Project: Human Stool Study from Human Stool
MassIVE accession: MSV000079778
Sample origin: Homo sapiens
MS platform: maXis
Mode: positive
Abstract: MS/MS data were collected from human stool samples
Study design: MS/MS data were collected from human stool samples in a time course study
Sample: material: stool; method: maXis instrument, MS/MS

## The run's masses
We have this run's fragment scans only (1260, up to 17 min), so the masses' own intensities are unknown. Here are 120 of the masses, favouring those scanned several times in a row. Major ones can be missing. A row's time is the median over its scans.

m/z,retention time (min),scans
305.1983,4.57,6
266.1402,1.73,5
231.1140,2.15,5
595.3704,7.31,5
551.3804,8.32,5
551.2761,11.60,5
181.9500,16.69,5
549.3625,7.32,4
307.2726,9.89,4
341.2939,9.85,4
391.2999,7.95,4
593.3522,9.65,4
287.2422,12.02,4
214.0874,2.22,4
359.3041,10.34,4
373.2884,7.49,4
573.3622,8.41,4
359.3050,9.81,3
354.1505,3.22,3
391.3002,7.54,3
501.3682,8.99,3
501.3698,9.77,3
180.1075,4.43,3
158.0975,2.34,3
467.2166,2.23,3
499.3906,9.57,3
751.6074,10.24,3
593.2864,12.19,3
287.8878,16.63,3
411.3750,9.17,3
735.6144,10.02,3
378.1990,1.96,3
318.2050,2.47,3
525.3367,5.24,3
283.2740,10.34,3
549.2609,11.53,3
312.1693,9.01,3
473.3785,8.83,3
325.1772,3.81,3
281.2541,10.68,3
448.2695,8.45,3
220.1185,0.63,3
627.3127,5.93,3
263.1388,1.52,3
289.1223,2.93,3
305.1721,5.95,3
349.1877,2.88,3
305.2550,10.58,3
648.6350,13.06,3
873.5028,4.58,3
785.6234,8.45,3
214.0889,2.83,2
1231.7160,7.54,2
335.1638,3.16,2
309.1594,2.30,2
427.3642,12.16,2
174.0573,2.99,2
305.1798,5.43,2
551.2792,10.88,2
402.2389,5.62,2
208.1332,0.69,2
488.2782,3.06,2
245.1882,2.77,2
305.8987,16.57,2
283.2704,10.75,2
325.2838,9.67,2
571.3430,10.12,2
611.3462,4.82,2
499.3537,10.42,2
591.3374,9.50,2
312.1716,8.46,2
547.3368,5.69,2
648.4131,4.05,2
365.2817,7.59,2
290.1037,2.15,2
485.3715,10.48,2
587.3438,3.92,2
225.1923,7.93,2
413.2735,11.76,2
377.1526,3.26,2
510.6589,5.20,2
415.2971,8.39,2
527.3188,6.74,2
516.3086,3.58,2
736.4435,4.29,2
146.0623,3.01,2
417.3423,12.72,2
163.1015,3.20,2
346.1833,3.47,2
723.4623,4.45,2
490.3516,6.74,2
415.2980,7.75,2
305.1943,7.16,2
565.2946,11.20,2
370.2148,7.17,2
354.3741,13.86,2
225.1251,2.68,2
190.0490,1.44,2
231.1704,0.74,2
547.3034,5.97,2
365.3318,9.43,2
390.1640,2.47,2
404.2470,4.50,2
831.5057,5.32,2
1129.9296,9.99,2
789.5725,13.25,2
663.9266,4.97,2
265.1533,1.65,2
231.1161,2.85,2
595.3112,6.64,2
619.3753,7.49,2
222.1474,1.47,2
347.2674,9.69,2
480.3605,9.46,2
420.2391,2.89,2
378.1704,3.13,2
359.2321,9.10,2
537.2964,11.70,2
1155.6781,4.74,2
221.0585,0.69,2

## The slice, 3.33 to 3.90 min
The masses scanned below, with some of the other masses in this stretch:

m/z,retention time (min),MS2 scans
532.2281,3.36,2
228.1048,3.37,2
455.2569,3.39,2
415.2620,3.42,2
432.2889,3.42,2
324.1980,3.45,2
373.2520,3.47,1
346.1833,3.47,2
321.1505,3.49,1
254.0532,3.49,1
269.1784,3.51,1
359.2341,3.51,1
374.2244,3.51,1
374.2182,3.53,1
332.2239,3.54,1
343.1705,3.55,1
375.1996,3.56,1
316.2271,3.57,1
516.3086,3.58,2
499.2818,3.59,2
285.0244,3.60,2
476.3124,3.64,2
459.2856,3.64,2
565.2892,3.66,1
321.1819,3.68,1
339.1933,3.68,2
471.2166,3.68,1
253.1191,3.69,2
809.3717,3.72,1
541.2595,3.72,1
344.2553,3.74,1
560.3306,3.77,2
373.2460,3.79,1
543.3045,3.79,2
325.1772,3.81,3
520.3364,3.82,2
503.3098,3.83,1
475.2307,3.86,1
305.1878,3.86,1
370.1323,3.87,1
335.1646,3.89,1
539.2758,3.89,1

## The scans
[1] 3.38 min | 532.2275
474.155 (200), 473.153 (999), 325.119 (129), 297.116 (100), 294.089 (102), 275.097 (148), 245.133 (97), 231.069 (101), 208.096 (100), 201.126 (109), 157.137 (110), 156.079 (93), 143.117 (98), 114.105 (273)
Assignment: Mass differences fit C3H9N to 473.153. No formula scored well. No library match.

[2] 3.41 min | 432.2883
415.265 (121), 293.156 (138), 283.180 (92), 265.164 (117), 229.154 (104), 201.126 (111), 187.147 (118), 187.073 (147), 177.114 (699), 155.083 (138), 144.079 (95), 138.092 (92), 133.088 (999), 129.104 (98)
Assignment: Mass differences fit NH3 to 415.265. No formula scored well. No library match.

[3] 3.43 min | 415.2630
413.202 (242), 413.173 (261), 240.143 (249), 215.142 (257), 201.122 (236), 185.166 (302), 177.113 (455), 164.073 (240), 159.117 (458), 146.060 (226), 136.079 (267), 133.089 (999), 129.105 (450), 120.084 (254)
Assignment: Tentative formulas, best first: C21H39N2O4S+, score 0.10. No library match.

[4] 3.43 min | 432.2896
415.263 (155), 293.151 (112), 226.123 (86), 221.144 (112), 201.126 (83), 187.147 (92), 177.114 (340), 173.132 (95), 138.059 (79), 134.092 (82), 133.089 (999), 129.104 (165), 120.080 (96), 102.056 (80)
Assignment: Mass differences fit NH3 to 415.263. Tentative formulas, best first: C21H42N3O4S+, score 0.53; C24H38N3O4+, score 0.12. Top candidate: [M+H]+ of C21H41N3O4S. If C21H42N3O4S+: assigned product ions: 415.263 C21H39N2O4S+, 293.151 C12H25N2O4S+, 201.126 C14H17O+, 187.147 C14H19+, 173.132 C13H17+, 138.059 C4H12NO2S+, 129.104 C6H13N2O+, 120.080 C8H10N+, 102.056 C4H8NO2+. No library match.

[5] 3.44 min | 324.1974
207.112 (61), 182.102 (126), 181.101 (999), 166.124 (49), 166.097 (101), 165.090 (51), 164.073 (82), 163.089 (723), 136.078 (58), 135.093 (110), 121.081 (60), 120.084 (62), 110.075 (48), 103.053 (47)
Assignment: Ion formula probably C21H26NO2+. This scan alone may not settle the call.
Peaks:
- 181.101 = C14H13+
- 166.124 = C10H16NO+
- 165.090 = C10H13O2+
- 103.053 = C8H7+

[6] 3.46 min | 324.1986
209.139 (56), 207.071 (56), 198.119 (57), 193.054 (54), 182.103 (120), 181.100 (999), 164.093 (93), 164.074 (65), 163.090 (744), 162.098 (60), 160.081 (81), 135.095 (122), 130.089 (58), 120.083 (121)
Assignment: Ion formula probably C21H26NO2+. This scan alone may not settle the call.
Peaks:
- 181.100 = C14H13+
- 120.083 = C8H10N+

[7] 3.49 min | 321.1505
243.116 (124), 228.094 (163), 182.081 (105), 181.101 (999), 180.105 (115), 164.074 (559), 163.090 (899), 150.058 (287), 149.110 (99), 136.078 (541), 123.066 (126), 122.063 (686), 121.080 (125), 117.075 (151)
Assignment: Ion formula probably C21H21O3+. Possibly formed in the source. Much of the strong signal is not assigned to this ion.

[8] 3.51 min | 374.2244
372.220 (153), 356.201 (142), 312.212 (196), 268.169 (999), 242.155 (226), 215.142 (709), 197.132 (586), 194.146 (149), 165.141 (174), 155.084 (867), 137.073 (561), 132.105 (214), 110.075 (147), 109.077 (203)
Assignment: C17H32N3O6+; most likely C17H31N3O6 as [M+H]+. No structure assigned.
Peaks:
- 242.155 = C16H20NO+
- 215.142 = C15H19O+
- 197.132 = C15H17+
- 155.084 = C12H11+
- 137.073 = C7H9N2O+
- 109.077 = C6H9N2+

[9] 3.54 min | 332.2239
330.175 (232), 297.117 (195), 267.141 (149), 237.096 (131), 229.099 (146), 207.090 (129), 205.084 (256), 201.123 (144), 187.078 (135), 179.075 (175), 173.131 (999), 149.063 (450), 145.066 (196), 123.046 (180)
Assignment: Ion formula probably C20H30NO3+. This scan alone may not settle the call. Much of the strong signal is not assigned to this ion.

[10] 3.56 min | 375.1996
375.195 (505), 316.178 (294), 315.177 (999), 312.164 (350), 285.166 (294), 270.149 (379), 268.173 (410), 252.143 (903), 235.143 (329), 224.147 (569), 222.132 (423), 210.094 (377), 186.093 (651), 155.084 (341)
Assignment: Mass differences fit C2H4O2 to 315.177. No formula scored well. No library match.

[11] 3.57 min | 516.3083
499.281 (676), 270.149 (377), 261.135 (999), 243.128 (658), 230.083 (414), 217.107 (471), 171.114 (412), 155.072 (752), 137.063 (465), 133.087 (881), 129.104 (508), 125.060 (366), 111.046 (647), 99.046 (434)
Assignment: Mass differences fit NH3 to 499.281. Fragments with one fitting formula: 111.046 C6H7O2+, 99.046 C5H7O2+. Tentative formulas, best first: C25H46N3O6S+, score 0.27; C28H42N3O6+, score 0.21. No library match.

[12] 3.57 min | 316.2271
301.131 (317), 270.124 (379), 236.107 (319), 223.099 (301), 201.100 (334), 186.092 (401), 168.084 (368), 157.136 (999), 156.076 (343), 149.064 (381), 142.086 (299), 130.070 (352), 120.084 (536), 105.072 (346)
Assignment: Ion formula probably C20H30NO2+. This scan alone may not settle the call. Much of the strong signal is not assigned to this ion.

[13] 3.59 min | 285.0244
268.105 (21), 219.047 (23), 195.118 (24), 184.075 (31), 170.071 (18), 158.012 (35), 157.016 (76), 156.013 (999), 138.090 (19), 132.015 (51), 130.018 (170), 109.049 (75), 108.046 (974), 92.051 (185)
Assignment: [M+H]+ of C10H9ClN4O2S, probably Sulfachloropyridazine, Nc1ccc(S(=O)(=O)Nc2ccc(Cl)nn2)cc1. Likely class: Benzene and substituted derivatives.
Possible structures for C10H9ClN4O2S [M+H]+ (probability):
- 0.82 Sulfachloropyridazine, Nc1ccc(S(=O)(=O)Nc2ccc(Cl)nn2)cc1
- 0.06 Sulfaclozine, Nc1ccc(S(=O)(=O)Nc2cncc(Cl)n2)cc1
- 0.12 none of these
Peaks:
- 156.013 = C6H6NO2S+ from *S(=O)(=O)c1ccc(N)cc1

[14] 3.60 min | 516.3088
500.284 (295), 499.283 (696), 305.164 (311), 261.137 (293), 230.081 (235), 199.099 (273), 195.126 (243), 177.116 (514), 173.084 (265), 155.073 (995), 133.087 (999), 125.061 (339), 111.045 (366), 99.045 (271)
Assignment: Mass differences fit NH3 to 499.283. Fragments with one fitting formula: 125.061 C7H9O2+. Tentative formulas, best first: C25H46N3O6S+, score 0.23. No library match.

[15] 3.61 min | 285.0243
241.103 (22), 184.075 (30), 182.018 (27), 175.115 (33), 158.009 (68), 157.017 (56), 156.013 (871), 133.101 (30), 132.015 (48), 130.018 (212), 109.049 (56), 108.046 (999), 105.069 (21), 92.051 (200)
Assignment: [M+H]+ of C10H9ClN4O2S, probably Sulfachloropyridazine, Nc1ccc(S(=O)(=O)Nc2ccc(Cl)nn2)cc1.

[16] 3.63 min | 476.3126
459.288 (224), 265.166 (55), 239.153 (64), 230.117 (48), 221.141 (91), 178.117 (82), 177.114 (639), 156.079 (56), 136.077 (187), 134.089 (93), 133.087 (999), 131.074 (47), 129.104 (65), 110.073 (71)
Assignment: Mass differences fit NH3 to 459.288. Tentative formulas, best first: C26H42N3O5+, score 0.67. If C26H42N3O5+: fragments: 459.288 C26H39N2O5+, 239.153 C16H19N2+, 230.117 C14H16NO2+, 156.079 C11H10N+, 136.077 C8H10NO+, 129.104 C6H13N2O+. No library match.

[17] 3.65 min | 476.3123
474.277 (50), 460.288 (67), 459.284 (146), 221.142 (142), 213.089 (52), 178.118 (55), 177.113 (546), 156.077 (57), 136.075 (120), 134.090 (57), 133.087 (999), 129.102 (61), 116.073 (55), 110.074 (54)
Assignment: [M+NH4]+ of C20H42O11; best candidate, uncertain: decaethylene glycol, OCCOCCOCCOCCOCCOCCOCCOCCOCCOCCO. This scan alone may not settle the call.
Possible structures for C20H42O11 [M+NH4]+ (probability):
- 0.56 decaethylene glycol, OCCOCCOCCOCCOCCOCCOCCOCCOCCOCCO
- 0.44 none of these
Peaks:
- 459.284 = C20H43O11+ (NH3 lost)
- 213.089 = C14H13O2+
- 177.113 = C8H17O4+
- 133.087 = C6H13O3+

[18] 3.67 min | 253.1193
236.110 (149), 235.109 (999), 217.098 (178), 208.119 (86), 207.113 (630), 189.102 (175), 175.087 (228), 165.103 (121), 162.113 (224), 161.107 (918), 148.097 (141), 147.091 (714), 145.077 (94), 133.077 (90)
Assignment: [M+H]+ of C12H16N2O4; best candidate, uncertain: 3-ethyl-2,5-pyrazinedipropanoic acid, CCc1nc(CCC(=O)O)cnc1CCC(=O)O. Likely class: Diazines.
Possible structures for C12H16N2O4 [M+H]+ (probability):
- 0.50 3-ethyl-2,5-pyrazinedipropanoic acid, CCc1nc(CCC(=O)O)cnc1CCC(=O)O
- 0.07 Cc1nc(CCC(=O)O)c(C)nc1CCC(=O)O
- 0.43 none of these
Peaks:
- 235.109 = C12H15N2O3+ (H2O lost)
- 217.098 = C12H13N2O2+ (2 H2O lost)
- 207.113 = C11H15N2O2+ (CH2O2 lost)
- 189.102 = C11H13N2O+ (CH2O2 + H2O lost)
- 175.087 = C10H11N2O+ (C2H6O3 lost)
- 165.103 = C9H13N2O+ (C3H4O3 lost)
- 161.107 = C10H13N2+ (C2H4O4 lost)
- 147.091 = C9H11N2+
- 145.077 = C9H9N2+
- 133.077 = C8H9N2+

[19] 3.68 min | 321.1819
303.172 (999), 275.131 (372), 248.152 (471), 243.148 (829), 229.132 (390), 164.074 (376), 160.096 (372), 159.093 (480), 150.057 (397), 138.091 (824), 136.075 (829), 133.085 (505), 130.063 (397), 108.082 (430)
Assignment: Mass differences fit H2O to 303.172. Tentative formulas, best first: C17H25N2O4+, score 0.59. Top candidate: [M+H]+ of C17H24N2O4. If C17H25N2O4+: peaks explained: 303.172 C17H23N2O3+, 275.131 C16H19O4+, 243.148 C15H19N2O+, 229.132 C14H17N2O+, 160.096 C7H14NO3+, 159.093 C10H11N2+, 150.057 C8H8NO2+, 138.091 C8H12NO+, 136.075 C8H10NO+, 108.082 C7H10N+. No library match.

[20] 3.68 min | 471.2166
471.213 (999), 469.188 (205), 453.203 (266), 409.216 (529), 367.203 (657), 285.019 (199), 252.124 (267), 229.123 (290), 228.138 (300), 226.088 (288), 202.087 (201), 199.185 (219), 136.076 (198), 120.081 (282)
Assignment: Mass differences fit H2O to 453.203. Tentative formulas, best first: C22H35N2O7S+, score 0.11. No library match.

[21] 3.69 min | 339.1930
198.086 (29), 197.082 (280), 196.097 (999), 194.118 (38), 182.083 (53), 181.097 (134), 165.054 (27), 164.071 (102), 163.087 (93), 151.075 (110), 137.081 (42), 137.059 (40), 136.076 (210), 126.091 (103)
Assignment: Tentative formulas, best first: C17H27N2O5+, score 0.15. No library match.

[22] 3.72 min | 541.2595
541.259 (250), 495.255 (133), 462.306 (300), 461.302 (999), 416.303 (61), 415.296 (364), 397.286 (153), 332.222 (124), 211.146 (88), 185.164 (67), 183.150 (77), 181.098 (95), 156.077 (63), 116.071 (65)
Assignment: Mass differences fit CH2O2 to 495.255. Fragments with one fitting formula: 116.071 C5H10NO2+. No formula scored well. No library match.

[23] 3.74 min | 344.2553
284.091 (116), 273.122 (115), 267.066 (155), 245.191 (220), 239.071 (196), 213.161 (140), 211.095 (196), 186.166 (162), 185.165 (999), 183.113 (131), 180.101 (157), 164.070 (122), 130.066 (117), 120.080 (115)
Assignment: Ion formula probably C17H34N3O4+. This scan alone may not settle the call.
Possible structures for C17H33N3O4 [M+H]+ (probability):
- 0.14 Val-Ile-Ile, CCC(C)C(NC(=O)C(NC(=O)C(N)C(C)C)C(C)CC)C(=O)O
- 0.08 Val-Ile-Leu, CCC(C)C(NC(=O)C(N)C(C)C)C(=O)NC(CC(C)C)C(=O)O
- 0.06 Ile-Val-Leu, CCC(C)C(N)C(=O)NC(C(=O)NC(CC(C)C)C(=O)O)C(C)C
- 0.05 Val-Leu-Ile, CCC(C)C(NC(=O)C(CC(C)C)NC(=O)C(N)C(C)C)C(=O)O
- 0.67 none of these
Peaks:
- 213.161 = C11H21N2O2+
- 185.165 = C10H21N2O+
- 183.113 = C9H15N2O2+
- 180.101 = C10H14NO2+
- 164.070 = C9H10NO2+
- 130.066 = C9H8N+
- 120.080 = C8H10N+

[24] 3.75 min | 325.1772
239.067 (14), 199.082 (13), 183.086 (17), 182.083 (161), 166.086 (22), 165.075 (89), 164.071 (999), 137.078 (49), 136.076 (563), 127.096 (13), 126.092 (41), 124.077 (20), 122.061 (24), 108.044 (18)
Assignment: Tentative formulas, best first: C16H25N2O5+, score 0.12. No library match.

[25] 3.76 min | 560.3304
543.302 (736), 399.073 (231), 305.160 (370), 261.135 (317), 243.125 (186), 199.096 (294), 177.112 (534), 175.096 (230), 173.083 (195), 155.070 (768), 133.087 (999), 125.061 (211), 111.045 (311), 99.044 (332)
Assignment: C24H50NO13+; most likely C24H46O13 as [M+NH4]+. No structure assigned.
Peaks:
- 543.302 = C24H47O13+ (NH3 lost)
- 305.160 = C14H25O7+
- 261.135 = C12H21O6+
- 243.125 = C12H19O5+
- 199.096 = C10H15O4+
- 177.112 = C8H17O4+
- 175.096 = C8H15O4+
- 173.083 = C8H13O4+
- 155.070 = C8H11O3+
- 133.087 = C6H13O3+
- 125.061 = C7H9O2+
- 111.045 = C6H7O2+
- 99.044 = C5H7O2+

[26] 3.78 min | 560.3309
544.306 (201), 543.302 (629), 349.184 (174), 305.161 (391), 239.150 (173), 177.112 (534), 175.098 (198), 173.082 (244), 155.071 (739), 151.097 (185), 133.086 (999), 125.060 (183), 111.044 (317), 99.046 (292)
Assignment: C24H50NO13+; most likely C24H46O13 as [M+NH4]+. No structure assigned.
Peaks:
- 543.302 = C24H47O13+ (NH3 lost)
- 305.161 = C14H25O7+
- 239.150 = C10H23O6+
- 177.112 = C8H17O4+
- 175.098 = C8H15O4+
- 173.082 = C8H13O4+
- 155.071 = C8H11O3+
- 151.097 = C6H15O4+
- 133.086 = C6H13O3+
- 125.060 = C7H9O2+
- 111.044 = C6H7O2+

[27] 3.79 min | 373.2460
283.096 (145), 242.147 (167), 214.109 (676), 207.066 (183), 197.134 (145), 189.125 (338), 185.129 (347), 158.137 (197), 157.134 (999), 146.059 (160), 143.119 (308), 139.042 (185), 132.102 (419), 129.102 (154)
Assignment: Tentative formulas, best first: C22H33N2O3+, score 0.10. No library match.

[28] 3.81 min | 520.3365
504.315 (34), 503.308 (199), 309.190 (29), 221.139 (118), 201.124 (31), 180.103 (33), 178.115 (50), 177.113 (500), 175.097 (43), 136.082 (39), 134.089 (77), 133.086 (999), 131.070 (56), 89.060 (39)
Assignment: [M+NH4]+ of C22H46O12, probably undecaethylene glycol, OCCOCCOCCOCCOCCOCCOCCOCCOCCOCCOCCO. Likely class: Organooxygen compounds.
Possible structures for C22H46O12 [M+NH4]+ (probability):
- 0.81 undecaethylene glycol, OCCOCCOCCOCCOCCOCCOCCOCCOCCOCCOCCO
- 0.19 none of these
Peaks:
- 503.308 = C22H47O12+ (NH3 lost)
- 221.139 = C10H21O5+ from *CCOCCOCCOCCOCCO
- 177.113 = C8H17O4+ from *CCOCCOCCOCCO
- 175.097 = C8H15O4+
- 133.086 = C6H13O3+ from *CCOCCOCCO
- 131.070 = C6H11O3+

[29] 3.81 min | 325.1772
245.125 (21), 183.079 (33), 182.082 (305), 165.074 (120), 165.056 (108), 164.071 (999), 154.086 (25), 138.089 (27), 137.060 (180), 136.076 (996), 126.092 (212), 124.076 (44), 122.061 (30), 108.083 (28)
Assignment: Tentative formulas, best first: C16H25N2O5+, score 0.15. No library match.

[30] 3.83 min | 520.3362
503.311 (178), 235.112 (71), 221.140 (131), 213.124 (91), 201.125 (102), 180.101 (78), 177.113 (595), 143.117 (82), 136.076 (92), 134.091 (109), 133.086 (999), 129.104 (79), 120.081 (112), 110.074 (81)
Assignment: [M+NH4]+ of C22H46O12, probably undecaethylene glycol, OCCOCCOCCOCCOCCOCCOCCOCCOCCOCCOCCO.
Possible structures for C22H46O12 [M+NH4]+ (probability):
- 0.83 undecaethylene glycol, OCCOCCOCCOCCOCCOCCOCCOCCOCCOCCOCCO
- 0.17 none of these
Peaks:
- 503.311 = C22H47O12+ (NH3 lost)
- 235.112 = C17H15O+
- 221.140 = C10H21O5+ from *CCOCCOCCOCCOCCO
- 180.101 = C10H14NO2+
- 177.113 = C8H17O4+ from *CCOCCOCCOCCO
- 133.086 = C6H13O3+ from *CCOCCOCCO

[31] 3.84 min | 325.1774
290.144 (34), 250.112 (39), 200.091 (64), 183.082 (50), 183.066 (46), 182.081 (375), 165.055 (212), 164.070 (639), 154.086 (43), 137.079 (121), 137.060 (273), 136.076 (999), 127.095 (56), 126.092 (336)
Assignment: Ion formula probably C16H25N2O5+. This spectrum alone may not be enough to confirm it.
Peaks:
- 200.091 = C9H14NO4+
- 183.082 = C13H11O+
- 183.066 = C9H11O4+
- 182.081 = C9H12NO3+
- 165.055 = C9H9O3+
- 164.070 = C9H10NO2+
- 154.086 = C8H12NO2+
- 137.060 = C8H9O2+
- 136.076 = C8H10NO+
- 126.092 = C7H12NO+

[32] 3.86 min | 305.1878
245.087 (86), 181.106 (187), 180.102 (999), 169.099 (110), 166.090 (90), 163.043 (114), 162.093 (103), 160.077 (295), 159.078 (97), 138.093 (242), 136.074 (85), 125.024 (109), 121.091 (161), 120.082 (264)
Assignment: No formula scored well. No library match.

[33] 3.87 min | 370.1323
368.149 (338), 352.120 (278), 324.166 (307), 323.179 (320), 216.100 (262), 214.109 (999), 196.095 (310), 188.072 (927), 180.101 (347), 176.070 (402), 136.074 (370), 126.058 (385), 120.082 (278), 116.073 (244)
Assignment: Mass differences fit H2O to 352.120. Tentative formulas, best first: C19H21N3O3P+, score 0.66. Top candidate: [M+H]+ of C19H20N3O3P. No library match.

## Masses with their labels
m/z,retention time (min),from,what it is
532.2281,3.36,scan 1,unlabelled
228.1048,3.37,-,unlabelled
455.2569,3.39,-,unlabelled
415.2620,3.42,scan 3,unlabelled
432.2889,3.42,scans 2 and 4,unlabelled
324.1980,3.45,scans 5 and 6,tentatively C21H26NO2+
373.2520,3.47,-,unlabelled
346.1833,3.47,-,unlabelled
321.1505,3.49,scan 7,tentatively C21H21O3+ (the spectrum may be mixed)
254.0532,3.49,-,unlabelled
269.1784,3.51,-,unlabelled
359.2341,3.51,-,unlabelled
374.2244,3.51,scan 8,probably C17H31N3O6 [M+H]+
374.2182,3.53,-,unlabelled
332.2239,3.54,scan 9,tentatively C20H30NO3+ (the spectrum may be mixed)
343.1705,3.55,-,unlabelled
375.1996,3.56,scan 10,unlabelled
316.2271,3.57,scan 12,tentatively C20H30NO2+ (the spectrum may be mixed)
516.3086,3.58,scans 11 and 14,unlabelled
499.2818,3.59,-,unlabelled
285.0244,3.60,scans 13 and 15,"likely Sulfachloropyridazine, C10H9ClN4O2S [M+H]+, often an added standard"
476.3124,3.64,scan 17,"tentatively decaethylene glycol, C20H42O11 [M+NH4]+, usually a lab contaminant"
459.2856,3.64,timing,"probably [M+H]+ of the molecule that gives 476.3124 (tentatively decaethylene glycol), usually a lab contaminant"
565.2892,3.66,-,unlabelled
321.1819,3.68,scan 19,unlabelled
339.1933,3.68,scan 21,unlabelled
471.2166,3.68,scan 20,unlabelled
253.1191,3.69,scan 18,"tentatively 3-ethyl-2,5-pyrazinedipropanoic acid, C12H16N2O4 [M+H]+"
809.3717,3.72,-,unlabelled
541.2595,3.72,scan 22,unlabelled
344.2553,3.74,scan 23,tentatively C17H34N3O4+
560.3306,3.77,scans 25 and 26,probably C24H46O13 [M+NH4]+
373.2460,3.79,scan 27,unlabelled
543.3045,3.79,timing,probably [M+H]+ of the molecule that gives 560.3306 (C24H46O13)
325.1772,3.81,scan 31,tentatively C16H25N2O5+
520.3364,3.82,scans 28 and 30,"likely undecaethylene glycol, C22H46O12 [M+NH4]+, usually a lab contaminant"
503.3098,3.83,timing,"probably [M+H]+ of the molecule that gives 520.3364 (likely undecaethylene glycol), usually a lab contaminant"
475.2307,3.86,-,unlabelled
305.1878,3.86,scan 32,unlabelled
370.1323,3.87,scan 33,unlabelled
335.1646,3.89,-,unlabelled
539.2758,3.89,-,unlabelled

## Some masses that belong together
- At 3.64 min, 2 masses probably come from one molecule, tentatively decaethylene glycol (C20H42O11), usually a lab contaminant: 476.3124 [M+NH4]+ and 459.2856 [M+H]+.
- At 3.77 min, 2 masses probably come from one molecule, C24H46O13: 560.3306 [M+NH4]+ and 543.3045 [M+H]+.
- At 3.82 min, 2 masses probably come from one molecule, likely undecaethylene glycol (C22H46O12), usually a lab contaminant: 520.3364 [M+NH4]+ and 503.3098 [M+H]+.